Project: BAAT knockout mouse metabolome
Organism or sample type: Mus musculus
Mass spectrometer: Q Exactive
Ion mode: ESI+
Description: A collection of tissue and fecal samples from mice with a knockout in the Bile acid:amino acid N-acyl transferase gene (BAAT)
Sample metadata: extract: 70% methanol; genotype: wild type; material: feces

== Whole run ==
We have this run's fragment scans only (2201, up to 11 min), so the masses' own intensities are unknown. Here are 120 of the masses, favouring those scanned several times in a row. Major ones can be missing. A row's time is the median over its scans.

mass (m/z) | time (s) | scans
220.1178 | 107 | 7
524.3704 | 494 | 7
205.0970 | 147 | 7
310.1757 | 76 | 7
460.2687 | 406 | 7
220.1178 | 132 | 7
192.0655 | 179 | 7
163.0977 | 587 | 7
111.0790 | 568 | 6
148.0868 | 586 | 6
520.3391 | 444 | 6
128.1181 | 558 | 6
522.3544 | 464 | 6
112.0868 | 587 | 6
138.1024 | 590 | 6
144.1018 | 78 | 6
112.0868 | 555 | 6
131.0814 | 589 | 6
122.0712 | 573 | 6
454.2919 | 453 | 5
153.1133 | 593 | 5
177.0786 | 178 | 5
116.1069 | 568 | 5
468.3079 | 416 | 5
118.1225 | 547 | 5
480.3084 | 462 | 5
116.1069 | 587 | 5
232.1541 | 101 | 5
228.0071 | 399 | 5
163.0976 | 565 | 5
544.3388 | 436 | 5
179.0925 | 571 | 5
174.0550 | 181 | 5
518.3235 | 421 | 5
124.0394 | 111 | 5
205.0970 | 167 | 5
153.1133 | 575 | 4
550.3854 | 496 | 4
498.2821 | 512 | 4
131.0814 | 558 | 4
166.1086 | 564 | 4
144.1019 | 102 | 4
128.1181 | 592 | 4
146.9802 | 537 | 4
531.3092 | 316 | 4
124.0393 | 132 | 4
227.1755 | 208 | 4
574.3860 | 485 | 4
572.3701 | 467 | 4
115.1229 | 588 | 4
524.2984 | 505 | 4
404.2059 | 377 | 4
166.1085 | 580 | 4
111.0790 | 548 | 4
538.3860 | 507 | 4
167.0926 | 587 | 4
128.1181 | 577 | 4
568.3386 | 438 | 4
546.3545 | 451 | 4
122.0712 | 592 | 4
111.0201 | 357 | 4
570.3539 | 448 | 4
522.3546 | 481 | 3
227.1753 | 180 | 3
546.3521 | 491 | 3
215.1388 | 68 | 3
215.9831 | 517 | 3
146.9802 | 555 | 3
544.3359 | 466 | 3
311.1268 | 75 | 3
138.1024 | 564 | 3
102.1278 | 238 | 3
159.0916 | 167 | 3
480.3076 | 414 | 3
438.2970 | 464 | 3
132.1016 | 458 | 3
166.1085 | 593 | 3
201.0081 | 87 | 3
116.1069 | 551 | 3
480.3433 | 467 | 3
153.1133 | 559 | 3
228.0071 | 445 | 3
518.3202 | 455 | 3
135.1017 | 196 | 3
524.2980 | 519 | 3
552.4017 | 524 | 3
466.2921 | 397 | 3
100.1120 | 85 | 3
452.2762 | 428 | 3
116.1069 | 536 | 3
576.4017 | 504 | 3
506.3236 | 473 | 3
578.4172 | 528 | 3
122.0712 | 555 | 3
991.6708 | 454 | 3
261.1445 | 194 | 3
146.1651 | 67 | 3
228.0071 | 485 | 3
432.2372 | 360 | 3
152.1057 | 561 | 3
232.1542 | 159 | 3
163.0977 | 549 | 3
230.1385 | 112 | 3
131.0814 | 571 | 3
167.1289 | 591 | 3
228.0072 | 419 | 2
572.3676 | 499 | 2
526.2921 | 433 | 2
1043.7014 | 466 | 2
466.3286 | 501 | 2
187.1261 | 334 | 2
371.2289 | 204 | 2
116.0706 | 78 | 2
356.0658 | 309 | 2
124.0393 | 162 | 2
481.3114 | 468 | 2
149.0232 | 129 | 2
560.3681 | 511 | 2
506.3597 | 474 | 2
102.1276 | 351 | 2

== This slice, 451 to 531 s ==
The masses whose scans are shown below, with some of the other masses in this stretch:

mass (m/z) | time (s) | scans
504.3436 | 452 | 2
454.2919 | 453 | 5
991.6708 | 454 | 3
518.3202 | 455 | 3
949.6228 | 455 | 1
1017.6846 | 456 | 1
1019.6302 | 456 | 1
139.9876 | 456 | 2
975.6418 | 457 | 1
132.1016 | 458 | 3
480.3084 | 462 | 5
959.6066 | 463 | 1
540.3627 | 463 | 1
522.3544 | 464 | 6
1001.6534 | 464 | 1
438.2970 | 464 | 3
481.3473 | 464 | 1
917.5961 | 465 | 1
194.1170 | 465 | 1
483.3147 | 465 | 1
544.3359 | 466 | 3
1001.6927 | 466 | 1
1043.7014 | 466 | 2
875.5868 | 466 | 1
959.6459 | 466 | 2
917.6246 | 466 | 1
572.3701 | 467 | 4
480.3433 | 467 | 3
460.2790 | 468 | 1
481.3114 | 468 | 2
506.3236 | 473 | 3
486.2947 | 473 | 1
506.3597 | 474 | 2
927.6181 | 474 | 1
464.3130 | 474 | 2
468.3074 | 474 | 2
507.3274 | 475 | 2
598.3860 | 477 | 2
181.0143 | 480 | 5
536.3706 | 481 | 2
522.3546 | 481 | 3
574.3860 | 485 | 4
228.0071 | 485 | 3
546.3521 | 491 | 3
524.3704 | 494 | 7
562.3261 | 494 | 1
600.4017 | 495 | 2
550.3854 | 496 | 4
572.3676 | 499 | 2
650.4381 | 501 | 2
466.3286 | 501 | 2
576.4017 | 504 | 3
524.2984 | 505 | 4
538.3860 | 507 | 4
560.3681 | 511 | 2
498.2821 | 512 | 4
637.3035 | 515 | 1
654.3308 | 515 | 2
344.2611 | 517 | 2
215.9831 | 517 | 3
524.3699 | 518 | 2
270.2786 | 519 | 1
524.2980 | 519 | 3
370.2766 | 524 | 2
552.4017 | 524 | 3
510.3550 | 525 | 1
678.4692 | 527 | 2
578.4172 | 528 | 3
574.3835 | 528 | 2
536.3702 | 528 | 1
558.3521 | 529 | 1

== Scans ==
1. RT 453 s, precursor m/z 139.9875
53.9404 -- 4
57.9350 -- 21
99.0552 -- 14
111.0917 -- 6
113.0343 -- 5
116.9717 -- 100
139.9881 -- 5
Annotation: Reads as inorganic or metal-containing ion. A better scan would help confirm this.

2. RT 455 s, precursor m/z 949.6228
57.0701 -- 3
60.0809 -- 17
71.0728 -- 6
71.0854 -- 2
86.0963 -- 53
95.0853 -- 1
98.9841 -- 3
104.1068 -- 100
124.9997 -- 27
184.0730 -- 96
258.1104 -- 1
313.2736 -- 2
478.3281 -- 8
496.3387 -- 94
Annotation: By mass alone: 104.1068 C5H14NO+, 86.0963 C5H12N+, 60.0809 C3H10N+. No confident formula. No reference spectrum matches.

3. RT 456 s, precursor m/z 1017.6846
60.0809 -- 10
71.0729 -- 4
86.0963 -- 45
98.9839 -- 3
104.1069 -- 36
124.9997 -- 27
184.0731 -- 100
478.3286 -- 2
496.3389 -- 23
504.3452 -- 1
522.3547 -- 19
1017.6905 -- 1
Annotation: By mass alone: 104.1069 C5H14NO+, 86.0963 C5H12N+, 60.0809 C3H10N+. No confident formula. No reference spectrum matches.

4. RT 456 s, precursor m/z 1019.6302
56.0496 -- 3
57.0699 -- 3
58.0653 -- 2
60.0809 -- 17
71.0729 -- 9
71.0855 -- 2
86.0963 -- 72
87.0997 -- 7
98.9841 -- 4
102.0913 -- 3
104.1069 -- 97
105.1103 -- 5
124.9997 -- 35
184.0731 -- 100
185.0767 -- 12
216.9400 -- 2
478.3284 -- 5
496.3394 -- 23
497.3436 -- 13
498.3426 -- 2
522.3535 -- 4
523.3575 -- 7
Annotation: By mass alone: 104.1069 C5H14NO+, 86.0963 C5H12N+, 60.0809 C3H10N+. No confident formula. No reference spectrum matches.

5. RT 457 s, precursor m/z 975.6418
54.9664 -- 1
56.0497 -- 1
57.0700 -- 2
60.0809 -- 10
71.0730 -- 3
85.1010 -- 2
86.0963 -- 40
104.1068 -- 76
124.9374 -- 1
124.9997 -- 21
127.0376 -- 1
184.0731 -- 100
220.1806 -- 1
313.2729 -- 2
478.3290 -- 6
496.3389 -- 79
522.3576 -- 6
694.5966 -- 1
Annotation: By mass alone: 104.1068 C5H14NO+, 86.0963 C5H12N+, 60.0809 C3H10N+. No confident formula. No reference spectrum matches.

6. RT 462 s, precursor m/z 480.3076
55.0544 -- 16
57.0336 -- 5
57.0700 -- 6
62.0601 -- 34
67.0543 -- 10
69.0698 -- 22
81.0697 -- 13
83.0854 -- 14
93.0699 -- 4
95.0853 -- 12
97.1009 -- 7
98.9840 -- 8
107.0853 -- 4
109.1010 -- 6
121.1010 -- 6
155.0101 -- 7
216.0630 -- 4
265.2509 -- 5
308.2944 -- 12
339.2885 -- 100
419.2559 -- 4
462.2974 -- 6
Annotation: [M+H]+ of LPE 18:1, C23H46NO7P (rule-based lipid annotation).
Assigned peaks: 55.0544 = C4H7+; 57.0336 = C3H5O+; 57.0700 = C4H9+; 62.0601 = C2H8NO+; 67.0543 = C5H7+; 69.0698 = C5H9+; 81.0697 = C6H9+; 83.0854 = C6H11+; 93.0699 = C7H9+; 95.0853 = C7H11+; 97.1009 = C7H13+; 98.9840 = H4O4P+; 109.1010 = C8H13+; 121.1010 = C9H13+; 155.0101 = C3H8O5P+; 308.2944 = C20H38NO+; 339.2885 = C21H39O3+; 419.2559 = C21H40O6P+; 462.2974 = C23H45NO6P+

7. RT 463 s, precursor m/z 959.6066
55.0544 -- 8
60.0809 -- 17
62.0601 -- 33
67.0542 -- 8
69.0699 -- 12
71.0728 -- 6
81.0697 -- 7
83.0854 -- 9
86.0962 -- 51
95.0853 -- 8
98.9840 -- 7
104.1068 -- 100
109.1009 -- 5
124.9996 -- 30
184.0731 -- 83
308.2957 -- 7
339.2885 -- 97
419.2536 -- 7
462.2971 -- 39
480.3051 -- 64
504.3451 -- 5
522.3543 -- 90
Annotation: Elutes with scan 6, and the two masses fit one molecule, C23H46NO7P, as [M+H]+ there and [2M+H]+ here. That would make the ion C46H93N2O14P2+.
Assigned peaks: 55.0544 = C4H7+; 60.0809 = C3H10N+; 62.0601 = C2H8NO+; 67.0542 = C5H7+; 69.0699 = C5H9+; 81.0697 = C6H9+; 83.0854 = C6H11+; 86.0962 = C5H12N+; 95.0853 = C7H11+; 98.9840 = H4O4P+; 104.1068 = C5H14NO+; 109.1009 = C8H13+; 124.9996 = C2H6O4P+; 184.0731 = C5H15NO4P+; 339.2885 = C21H39O3+; 462.2971 = C23H45NO6P+

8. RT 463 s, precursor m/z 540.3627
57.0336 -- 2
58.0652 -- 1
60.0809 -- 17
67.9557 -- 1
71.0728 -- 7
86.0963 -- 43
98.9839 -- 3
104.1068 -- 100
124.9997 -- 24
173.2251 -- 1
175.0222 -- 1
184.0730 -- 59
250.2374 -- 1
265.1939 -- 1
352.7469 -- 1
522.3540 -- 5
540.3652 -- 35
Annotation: Likely formula C26H54NO8P ([M+H]+, ion C26H55NO8P+). Class: Glycerophospholipids.
Assigned peaks: 60.0809 = C3H10N+; 86.0963 = C5H12N+; 104.1068 = C5H14NO+; 124.9997 = C2H6O4P+; 184.0730 = C5H15NO4P+; 522.3540 = C26H53NO7P+; 540.3652 = C26H55NO8P+ precursor

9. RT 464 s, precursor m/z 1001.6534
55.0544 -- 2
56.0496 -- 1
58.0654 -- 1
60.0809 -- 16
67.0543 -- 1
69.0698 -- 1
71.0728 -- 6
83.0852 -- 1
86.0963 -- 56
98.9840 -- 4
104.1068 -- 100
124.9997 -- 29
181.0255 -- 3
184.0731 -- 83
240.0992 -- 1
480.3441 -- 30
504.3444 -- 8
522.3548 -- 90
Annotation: By mass alone: 104.1068 C5H14NO+, 86.0963 C5H12N+, 60.0809 C3H10N+. No confident formula. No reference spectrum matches.

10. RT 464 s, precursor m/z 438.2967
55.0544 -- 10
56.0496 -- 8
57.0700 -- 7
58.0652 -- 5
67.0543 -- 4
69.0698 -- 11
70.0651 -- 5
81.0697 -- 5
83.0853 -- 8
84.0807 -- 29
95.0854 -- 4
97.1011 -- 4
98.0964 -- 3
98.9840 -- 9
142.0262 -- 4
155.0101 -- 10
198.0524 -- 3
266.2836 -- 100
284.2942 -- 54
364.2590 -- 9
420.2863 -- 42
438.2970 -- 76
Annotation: C21H44NO6P, [M+H]+: LPE O-16:1 or an isomer (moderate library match).
Assigned peaks: 81.0697 = C6H9+; 83.0853 = C6H11+; 84.0807 = C5H10N+; 95.0854 = C7H11+; 97.1011 = C7H13+; 98.0964 = C6H12N+; 98.9840 = H4O4P+; 142.0262 = C2H9NO4P+; 155.0101 = C3H8O5P+; 198.0524 = C5H13NO5P+; 266.2836 = C18H36N+; 284.2942 = C18H38NO+; 420.2863 = C21H43NO5P+; 438.2970 = C21H45NO6P+ precursor

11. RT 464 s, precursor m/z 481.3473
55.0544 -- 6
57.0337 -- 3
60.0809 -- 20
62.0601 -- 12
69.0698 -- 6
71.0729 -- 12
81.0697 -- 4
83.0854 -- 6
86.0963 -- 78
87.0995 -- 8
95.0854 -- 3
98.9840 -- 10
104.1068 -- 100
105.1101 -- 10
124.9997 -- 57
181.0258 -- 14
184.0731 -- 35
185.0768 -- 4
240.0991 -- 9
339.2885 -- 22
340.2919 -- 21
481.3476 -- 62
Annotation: Tentatively the lipid LPC O-16:1 (C24H50NO6P, [M+H]+). What was isolated is the M+1 isotope of that ion.

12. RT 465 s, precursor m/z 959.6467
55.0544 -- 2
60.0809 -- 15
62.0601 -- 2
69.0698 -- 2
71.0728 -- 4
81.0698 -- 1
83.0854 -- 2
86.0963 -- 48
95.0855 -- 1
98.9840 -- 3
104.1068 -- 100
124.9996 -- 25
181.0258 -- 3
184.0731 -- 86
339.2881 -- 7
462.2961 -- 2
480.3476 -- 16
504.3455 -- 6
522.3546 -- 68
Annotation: By mass alone: 104.1068 C5H14NO+, 86.0963 C5H12N+, 60.0809 C3H10N+. No confident formula. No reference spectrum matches.

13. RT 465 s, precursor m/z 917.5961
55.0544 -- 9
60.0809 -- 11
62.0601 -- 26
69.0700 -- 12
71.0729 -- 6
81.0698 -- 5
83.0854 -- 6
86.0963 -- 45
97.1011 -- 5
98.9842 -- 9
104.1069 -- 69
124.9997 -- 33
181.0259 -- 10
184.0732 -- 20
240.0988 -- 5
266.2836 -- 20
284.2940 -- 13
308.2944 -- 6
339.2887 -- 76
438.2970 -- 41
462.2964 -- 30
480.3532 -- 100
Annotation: By mass alone: 104.1069 C5H14NO+, 97.1011 C7H13+, 86.0963 C5H12N+, 83.0854 C6H11+, 81.0698 C6H9+, 69.0700 C5H9+, 62.0601 C2H8NO+, 60.0809 C3H10N+, 55.0544 C4H7+. No confident formula. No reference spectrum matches.

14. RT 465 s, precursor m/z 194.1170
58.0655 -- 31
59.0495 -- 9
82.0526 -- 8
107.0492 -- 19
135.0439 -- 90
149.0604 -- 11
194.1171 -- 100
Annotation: Tentatively (4-carboxyphenyl)methyl-trimethylazanium, C[N+](C)(C)Cc1ccc(C(=O)O)cc1 (C11H16NO2, [M]+).
Assigned peaks: 58.0655 = C3H8N+; 59.0495 = C3H7O+; 107.0492 = C7H7O+; 135.0439 = C8H7O2+; 149.0604 = C9H9O2+; 194.1171 = C11H16NO2+ precursor
Possible structures for C11H16NO2 [M]+ (probability): (4-carboxyphenyl)methyl-trimethylazanium, C[N+](C)(C)Cc1ccc(C(=O)O)cc1 0.56; (3-carboxyphenyl)methyl-trimethylazanium, C[N+](C)(C)Cc1cccc(C(=O)O)c1 0.06; not listed 0.38

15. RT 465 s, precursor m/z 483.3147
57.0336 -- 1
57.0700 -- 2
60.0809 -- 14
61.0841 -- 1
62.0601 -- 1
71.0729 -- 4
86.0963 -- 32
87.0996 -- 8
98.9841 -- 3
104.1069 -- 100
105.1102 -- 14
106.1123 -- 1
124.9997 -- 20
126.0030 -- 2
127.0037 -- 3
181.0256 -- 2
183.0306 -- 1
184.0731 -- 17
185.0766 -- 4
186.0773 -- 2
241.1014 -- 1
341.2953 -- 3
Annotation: By mass alone: 104.1069 C5H14NO+, 86.0963 C5H12N+, 60.0809 C3H10N+. No confident formula. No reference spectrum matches.

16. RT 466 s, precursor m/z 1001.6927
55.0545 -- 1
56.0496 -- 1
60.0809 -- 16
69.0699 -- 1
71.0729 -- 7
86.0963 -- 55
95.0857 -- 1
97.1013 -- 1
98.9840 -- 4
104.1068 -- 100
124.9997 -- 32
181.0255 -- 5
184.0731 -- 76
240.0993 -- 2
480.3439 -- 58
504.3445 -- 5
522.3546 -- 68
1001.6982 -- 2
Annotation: By mass alone: 104.1068 C5H14NO+, 86.0963 C5H12N+, 60.0809 C3H10N+. No confident formula. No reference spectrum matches.

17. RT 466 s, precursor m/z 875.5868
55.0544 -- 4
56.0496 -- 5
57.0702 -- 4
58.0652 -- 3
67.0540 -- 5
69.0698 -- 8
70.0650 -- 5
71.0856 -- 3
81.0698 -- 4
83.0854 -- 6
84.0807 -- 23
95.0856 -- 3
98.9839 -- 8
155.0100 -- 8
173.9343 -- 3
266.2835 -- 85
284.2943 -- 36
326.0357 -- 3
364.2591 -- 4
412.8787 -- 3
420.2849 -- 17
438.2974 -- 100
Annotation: Comes out with scan 10, and the two masses fit one molecule, C21H44NO6P, as [M+H]+ there and [2M+H]+ here. The ion is then C42H89N2O12P2+.
Assigned peaks: 55.0544 = C4H7+; 56.0496 = C3H6N+; 67.0540 = C5H7+; 69.0698 = C5H9+; 70.0650 = C4H8N+; 83.0854 = C6H11+; 84.0807 = C5H10N+; 98.9839 = H4O4P+; 155.0100 = C3H8O5P+; 266.2835 = C18H36N+; 284.2943 = C18H38NO+; 420.2849 = C25H40O5+•; 438.2974 = C21H45NO6P+

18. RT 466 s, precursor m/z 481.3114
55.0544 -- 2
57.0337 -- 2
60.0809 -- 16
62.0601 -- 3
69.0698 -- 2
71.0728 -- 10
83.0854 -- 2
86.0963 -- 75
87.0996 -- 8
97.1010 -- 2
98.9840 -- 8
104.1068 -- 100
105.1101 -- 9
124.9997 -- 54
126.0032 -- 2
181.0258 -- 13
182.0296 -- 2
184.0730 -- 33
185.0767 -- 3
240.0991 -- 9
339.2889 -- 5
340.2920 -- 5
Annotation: Ion formula C23H47NO7P+; adduct and structure open. What was isolated is the M+1 isotope of that ion.

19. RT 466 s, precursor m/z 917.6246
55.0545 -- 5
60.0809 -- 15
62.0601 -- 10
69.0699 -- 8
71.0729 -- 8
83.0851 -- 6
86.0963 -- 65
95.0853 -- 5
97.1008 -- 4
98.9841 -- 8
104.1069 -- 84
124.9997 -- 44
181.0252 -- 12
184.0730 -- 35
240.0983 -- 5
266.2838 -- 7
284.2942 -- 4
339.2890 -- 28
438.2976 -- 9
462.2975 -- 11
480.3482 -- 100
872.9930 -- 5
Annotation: By mass alone: 104.1069 C5H14NO+, 95.0853 C7H11+, 86.0963 C5H12N+, 83.0851 C6H11+, 69.0699 C5H9+, 62.0601 C2H8NO+, 60.0809 C3H10N+. No confident formula. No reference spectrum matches.

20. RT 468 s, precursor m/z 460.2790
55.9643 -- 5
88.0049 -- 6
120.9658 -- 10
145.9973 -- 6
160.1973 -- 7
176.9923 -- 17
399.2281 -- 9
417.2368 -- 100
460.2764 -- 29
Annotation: Elutes with scan 10, and the two masses fit one molecule, C21H44NO6P, as [M+H]+ there and [M+Na]+ here. Tentatively the lipid LPE O-16:1 (C21H44NO6P, [M+Na]+).
Assigned peaks: 145.9973 = C2H6NNaO3P+; 176.9923 = C3H7NaO5P+; 399.2281 = C19H37NaO5P+; 417.2368 = C19H39NaO6P+; 460.2764 = C21H44NNaO6P+ precursor

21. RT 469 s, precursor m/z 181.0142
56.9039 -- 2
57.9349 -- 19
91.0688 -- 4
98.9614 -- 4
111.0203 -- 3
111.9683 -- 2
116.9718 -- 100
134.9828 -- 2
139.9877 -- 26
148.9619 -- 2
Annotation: Reads as inorganic or metal-containing ion.

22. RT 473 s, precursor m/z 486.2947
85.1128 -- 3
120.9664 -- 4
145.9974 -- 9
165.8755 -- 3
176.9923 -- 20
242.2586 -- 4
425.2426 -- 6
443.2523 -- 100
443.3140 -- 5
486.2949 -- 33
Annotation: Probably LPE O-18:2, C23H46NO6P, as [M+Na]+.
Assigned peaks: 145.9974 = C2H6NNaO3P+; 176.9923 = C3H7NaO5P+; 425.2426 = C21H39NaO5P+; 443.2523 = C21H41NaO6P+; 486.2949 = C23H46NNaO6P+ precursor

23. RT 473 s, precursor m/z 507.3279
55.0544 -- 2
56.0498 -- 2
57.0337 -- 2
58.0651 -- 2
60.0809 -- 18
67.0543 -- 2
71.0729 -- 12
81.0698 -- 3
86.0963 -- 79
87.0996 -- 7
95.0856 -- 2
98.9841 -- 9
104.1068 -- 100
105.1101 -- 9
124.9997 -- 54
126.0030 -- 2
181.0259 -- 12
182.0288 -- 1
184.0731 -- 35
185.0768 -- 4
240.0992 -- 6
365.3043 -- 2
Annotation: Tentatively the lipid LPC 17:2 (C25H48NO7P, [M+H]+). What was isolated is the M+1 isotope of that ion.

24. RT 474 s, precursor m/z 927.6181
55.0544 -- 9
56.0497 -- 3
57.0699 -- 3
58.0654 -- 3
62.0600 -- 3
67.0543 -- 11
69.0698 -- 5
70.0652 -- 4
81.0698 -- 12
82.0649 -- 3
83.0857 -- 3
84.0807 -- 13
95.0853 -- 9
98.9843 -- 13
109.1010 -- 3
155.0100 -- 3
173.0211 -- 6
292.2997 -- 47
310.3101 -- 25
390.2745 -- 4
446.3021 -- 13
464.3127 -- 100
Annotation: Comes out with scan 22, and the two masses fit one molecule, C23H46NO6P, as [M+Na]+ there and [2M+H]+ here. The ion is then C46H93N2O12P2+.
Assigned peaks: 55.0544 = C4H7+; 67.0543 = C5H7+; 69.0698 = C5H9+; 81.0698 = C6H9+; 84.0807 = C5H10N+; 95.0853 = C7H11+; 98.9843 = H4O4P+; 173.0211 = C3H10O6P+; 292.2997 = C20H38N+; 310.3101 = C20H40NO+; 446.3021 = C23H45NO5P+; 464.3127 = C23H47NO6P+

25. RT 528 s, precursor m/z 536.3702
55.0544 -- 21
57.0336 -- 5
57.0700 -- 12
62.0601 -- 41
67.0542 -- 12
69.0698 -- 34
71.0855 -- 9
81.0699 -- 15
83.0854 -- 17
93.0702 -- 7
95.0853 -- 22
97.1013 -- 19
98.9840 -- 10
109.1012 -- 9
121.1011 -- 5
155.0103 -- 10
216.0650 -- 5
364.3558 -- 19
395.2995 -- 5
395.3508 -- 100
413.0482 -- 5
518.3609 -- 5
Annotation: Lipid: LPE 22:1 (C27H54NO7P, [M+H]+).
Assigned peaks: 55.0544 = C4H7+; 57.0336 = C3H5O+; 57.0700 = C4H9+; 62.0601 = C2H8NO+; 67.0542 = C5H7+; 69.0698 = C5H9+; 71.0855 = C5H11+; 81.0699 = C6H9+; 83.0854 = C6H11+; 93.0702 = C7H9+; 95.0853 = C7H11+; 97.1013 = C7H13+; 98.9840 = H4O4P+; 109.1012 = C8H13+; 121.1011 = C9H13+; 155.0103 = C3H8O5P+; 364.3558 = C24H46NO+; 395.3508 = C25H47O3+; 518.3609 = C27H53NO6P+

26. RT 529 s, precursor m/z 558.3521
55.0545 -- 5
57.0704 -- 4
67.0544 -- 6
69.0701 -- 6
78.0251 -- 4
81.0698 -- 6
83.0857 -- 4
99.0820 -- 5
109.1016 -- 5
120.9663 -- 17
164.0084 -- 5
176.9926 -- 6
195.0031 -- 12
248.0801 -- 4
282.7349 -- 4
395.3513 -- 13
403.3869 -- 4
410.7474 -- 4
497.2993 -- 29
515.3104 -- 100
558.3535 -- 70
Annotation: Comes out with scan 25, and the two masses fit one molecule, C27H54NO7P, as [M+H]+ there and [M+Na]+ here. Tentatively the lipid LPE 22:1 (C27H54NO7P, [M+Na]+).
Assigned peaks: 55.0545 = C4H7+; 67.0544 = C5H7+; 69.0701 = C5H9+; 81.0698 = C6H9+; 83.0857 = C6H11+; 109.1016 = C8H13+; 164.0084 = C2H8NNaO4P+; 176.9926 = C3H7NaO5P+; 195.0031 = C3H9NaO6P+; 395.3513 = C25H47O3+; 497.2993 = C25H47NaO6P+; 515.3104 = C25H49NaO7P+; 558.3535 = C27H54NNaO7P+ precursor

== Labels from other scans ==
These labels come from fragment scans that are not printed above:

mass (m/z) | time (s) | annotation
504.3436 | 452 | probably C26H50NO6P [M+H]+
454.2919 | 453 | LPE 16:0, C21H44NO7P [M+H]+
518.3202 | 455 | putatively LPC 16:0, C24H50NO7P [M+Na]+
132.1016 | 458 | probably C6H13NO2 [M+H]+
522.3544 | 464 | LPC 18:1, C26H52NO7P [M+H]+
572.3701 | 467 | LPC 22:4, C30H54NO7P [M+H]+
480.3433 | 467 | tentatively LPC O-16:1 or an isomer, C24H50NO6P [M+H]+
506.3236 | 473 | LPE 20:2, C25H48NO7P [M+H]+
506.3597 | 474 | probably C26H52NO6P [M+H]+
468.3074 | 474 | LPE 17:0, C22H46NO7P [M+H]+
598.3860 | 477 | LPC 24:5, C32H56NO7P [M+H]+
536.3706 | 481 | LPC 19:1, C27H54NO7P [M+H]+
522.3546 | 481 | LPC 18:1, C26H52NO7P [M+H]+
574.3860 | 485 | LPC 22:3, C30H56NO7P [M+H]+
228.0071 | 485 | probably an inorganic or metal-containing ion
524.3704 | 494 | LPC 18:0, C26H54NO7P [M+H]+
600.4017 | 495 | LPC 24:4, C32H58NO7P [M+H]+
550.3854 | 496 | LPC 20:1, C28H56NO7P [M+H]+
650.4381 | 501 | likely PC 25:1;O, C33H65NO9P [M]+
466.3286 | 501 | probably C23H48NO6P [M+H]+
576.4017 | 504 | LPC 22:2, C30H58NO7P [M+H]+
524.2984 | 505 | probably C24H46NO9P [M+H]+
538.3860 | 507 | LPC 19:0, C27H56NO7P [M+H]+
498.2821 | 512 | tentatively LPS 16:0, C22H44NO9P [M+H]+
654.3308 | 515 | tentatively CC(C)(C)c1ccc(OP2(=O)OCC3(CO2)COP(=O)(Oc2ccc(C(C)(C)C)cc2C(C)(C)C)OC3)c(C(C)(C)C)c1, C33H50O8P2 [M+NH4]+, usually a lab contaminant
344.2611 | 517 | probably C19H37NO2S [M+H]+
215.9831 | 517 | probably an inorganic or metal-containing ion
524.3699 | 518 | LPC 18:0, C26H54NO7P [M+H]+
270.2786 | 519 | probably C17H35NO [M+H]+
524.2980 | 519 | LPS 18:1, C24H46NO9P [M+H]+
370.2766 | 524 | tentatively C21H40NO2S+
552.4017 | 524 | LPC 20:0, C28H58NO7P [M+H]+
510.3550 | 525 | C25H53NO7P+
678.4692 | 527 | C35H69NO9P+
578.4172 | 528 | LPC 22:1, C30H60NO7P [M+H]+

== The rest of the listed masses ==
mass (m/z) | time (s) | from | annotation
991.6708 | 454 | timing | probably [2M+H]+ of the molecule that gives 518.3202 (putatively LPC 16:0)
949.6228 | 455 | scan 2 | no label
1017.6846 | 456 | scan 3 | no label
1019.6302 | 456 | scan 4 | no label
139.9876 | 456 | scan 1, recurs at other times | probably an inorganic or metal-containing ion (perhaps background, or a peak's tail)
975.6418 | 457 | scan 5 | no label
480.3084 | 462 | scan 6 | LPE 18:1, C23H46NO7P [M+H]+
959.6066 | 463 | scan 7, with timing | probably [2M+H]+ of the molecule that gives 480.3084 (LPE 18:1)
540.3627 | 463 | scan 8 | probably C26H54NO8P [M+H]+
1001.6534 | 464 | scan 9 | no label
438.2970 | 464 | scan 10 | tentatively LPE O-16:1 or an isomer, C21H44NO6P [M+H]+
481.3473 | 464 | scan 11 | perhaps an isotope peak of C24H51NO6P+
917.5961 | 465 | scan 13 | no label
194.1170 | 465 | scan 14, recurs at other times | tentatively (4-carboxyphenyl)methyl-trimethylazanium, C11H16NO2 [M]+, usually a lab contaminant (perhaps background, or a peak's tail)
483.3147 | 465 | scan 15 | no label
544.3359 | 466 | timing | probably [M+Na]+ of the molecule that gives 522.3544 (LPC 18:1)
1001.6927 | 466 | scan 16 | no label
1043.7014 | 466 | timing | probably [2M+H]+ of the molecule that gives 522.3544 (LPC 18:1)
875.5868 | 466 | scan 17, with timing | probably [2M+H]+ of the molecule that gives 438.2970 (tentatively LPE O-16:1 or an isomer)
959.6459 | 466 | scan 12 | no label
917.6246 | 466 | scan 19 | no label
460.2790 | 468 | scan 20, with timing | probably [M+Na]+ of the molecule that gives 438.2970 (tentatively LPE O-16:1 or an isomer)
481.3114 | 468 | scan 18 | perhaps an isotope peak of C23H47NO7P+
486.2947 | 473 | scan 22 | likely LPE O-18:2, C23H46NO6P [M+Na]+
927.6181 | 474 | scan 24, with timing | probably [2M+H]+ of the molecule that gives 486.2947 (likely LPE O-18:2)
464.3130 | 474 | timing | probably [M+H]+ of the molecule that gives 486.2947 (likely LPE O-18:2)
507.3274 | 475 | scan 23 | perhaps an isotope peak of C25H49NO7P+
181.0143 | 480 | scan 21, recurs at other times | probably an inorganic or metal-containing ion (perhaps background, or a peak's tail)
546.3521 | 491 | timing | probably [M+Na]+ of the molecule that gives 524.3704 (LPC 18:0)
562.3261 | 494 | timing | probably [M+K]+ of the molecule that gives 524.3704 (LPC 18:0)
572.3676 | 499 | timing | probably [M+Na]+ of the molecule that gives 550.3854 (LPC 20:1)
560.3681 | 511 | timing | probably [M+Na]+ of the molecule that gives 538.3860 (LPC 19:0)
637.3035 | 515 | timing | probably [M+H]+ of the molecule that gives 654.3308 (C33H50O8P2), usually a lab contaminant
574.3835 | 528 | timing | probably [M+Na]+ of the molecule that gives 552.4017 (LPC 20:0)
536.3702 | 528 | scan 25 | LPE 22:1, C27H54NO7P [M+H]+
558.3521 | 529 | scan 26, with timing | probably [M+Na]+ of the molecule that gives 536.3702 (LPE 22:1)

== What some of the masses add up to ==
- At 455 s, 2 masses probably come from one molecule, putatively LPC 16:0 (C24H50NO7P): 518.3202 [M+Na]+ and 991.6708 [2M+H]+.
- At 462 s, 2 masses probably come from one molecule, LPE 18:1 (C23H46NO7P): 480.3084 [M+H]+ and 959.6066 [2M+H]+.
- At 464 s, 3 masses probably come from one molecule, LPC 18:1 (C26H52NO7P): 522.3544 [M+H]+, 544.3359 [M+Na]+ and 1043.7014 [2M+H]+.
- At 464 s, 3 masses probably come from one molecule, tentatively LPE O-16:1 or an isomer (C21H44NO6P): 438.2970 [M+H]+, 460.2790 [M+Na]+ and 875.5868 [2M+H]+.
- At 473 s, 3 masses probably come from one molecule, likely LPE O-18:2 (C23H46NO6P): 486.2947 [M+Na]+, 464.3130 [M+H]+ and 927.6181 [2M+H]+.
- At 494 s, 3 masses probably come from one molecule, LPC 18:0 (C26H54NO7P): 524.3704 [M+H]+, 546.3521 [M+Na]+ and 562.3261 [M+K]+.
- At 496 s, 2 masses probably come from one molecule, LPC 20:1 (C28H56NO7P): 550.3854 [M+H]+ and 572.3676 [M+Na]+.
- At 507 s, 2 masses probably come from one molecule, LPC 19:0 (C27H56NO7P): 538.3860 [M+H]+ and 560.3681 [M+Na]+.
- At 515 s, 2 masses probably come from one molecule, tentatively CC(C)(C)c1ccc(OP2(=O)OCC3(CO2)COP(=O)(Oc2ccc(C(C)(C)C)cc2C(C)(C)C)OC3)c(C(C)(C)C)c1 (C33H50O8P2), usually a lab contaminant: 654.3308 [M+NH4]+ and 637.3035 [M+H]+.
- At 524 s, 2 masses probably come from one molecule, LPC 20:0 (C28H58NO7P): 552.4017 [M+H]+ and 574.3835 [M+Na]+.
- At 528 s, 2 masses probably come from one molecule, LPE 22:1 (C27H54NO7P): 536.3702 [M+H]+ and 558.3521 [M+Na]+.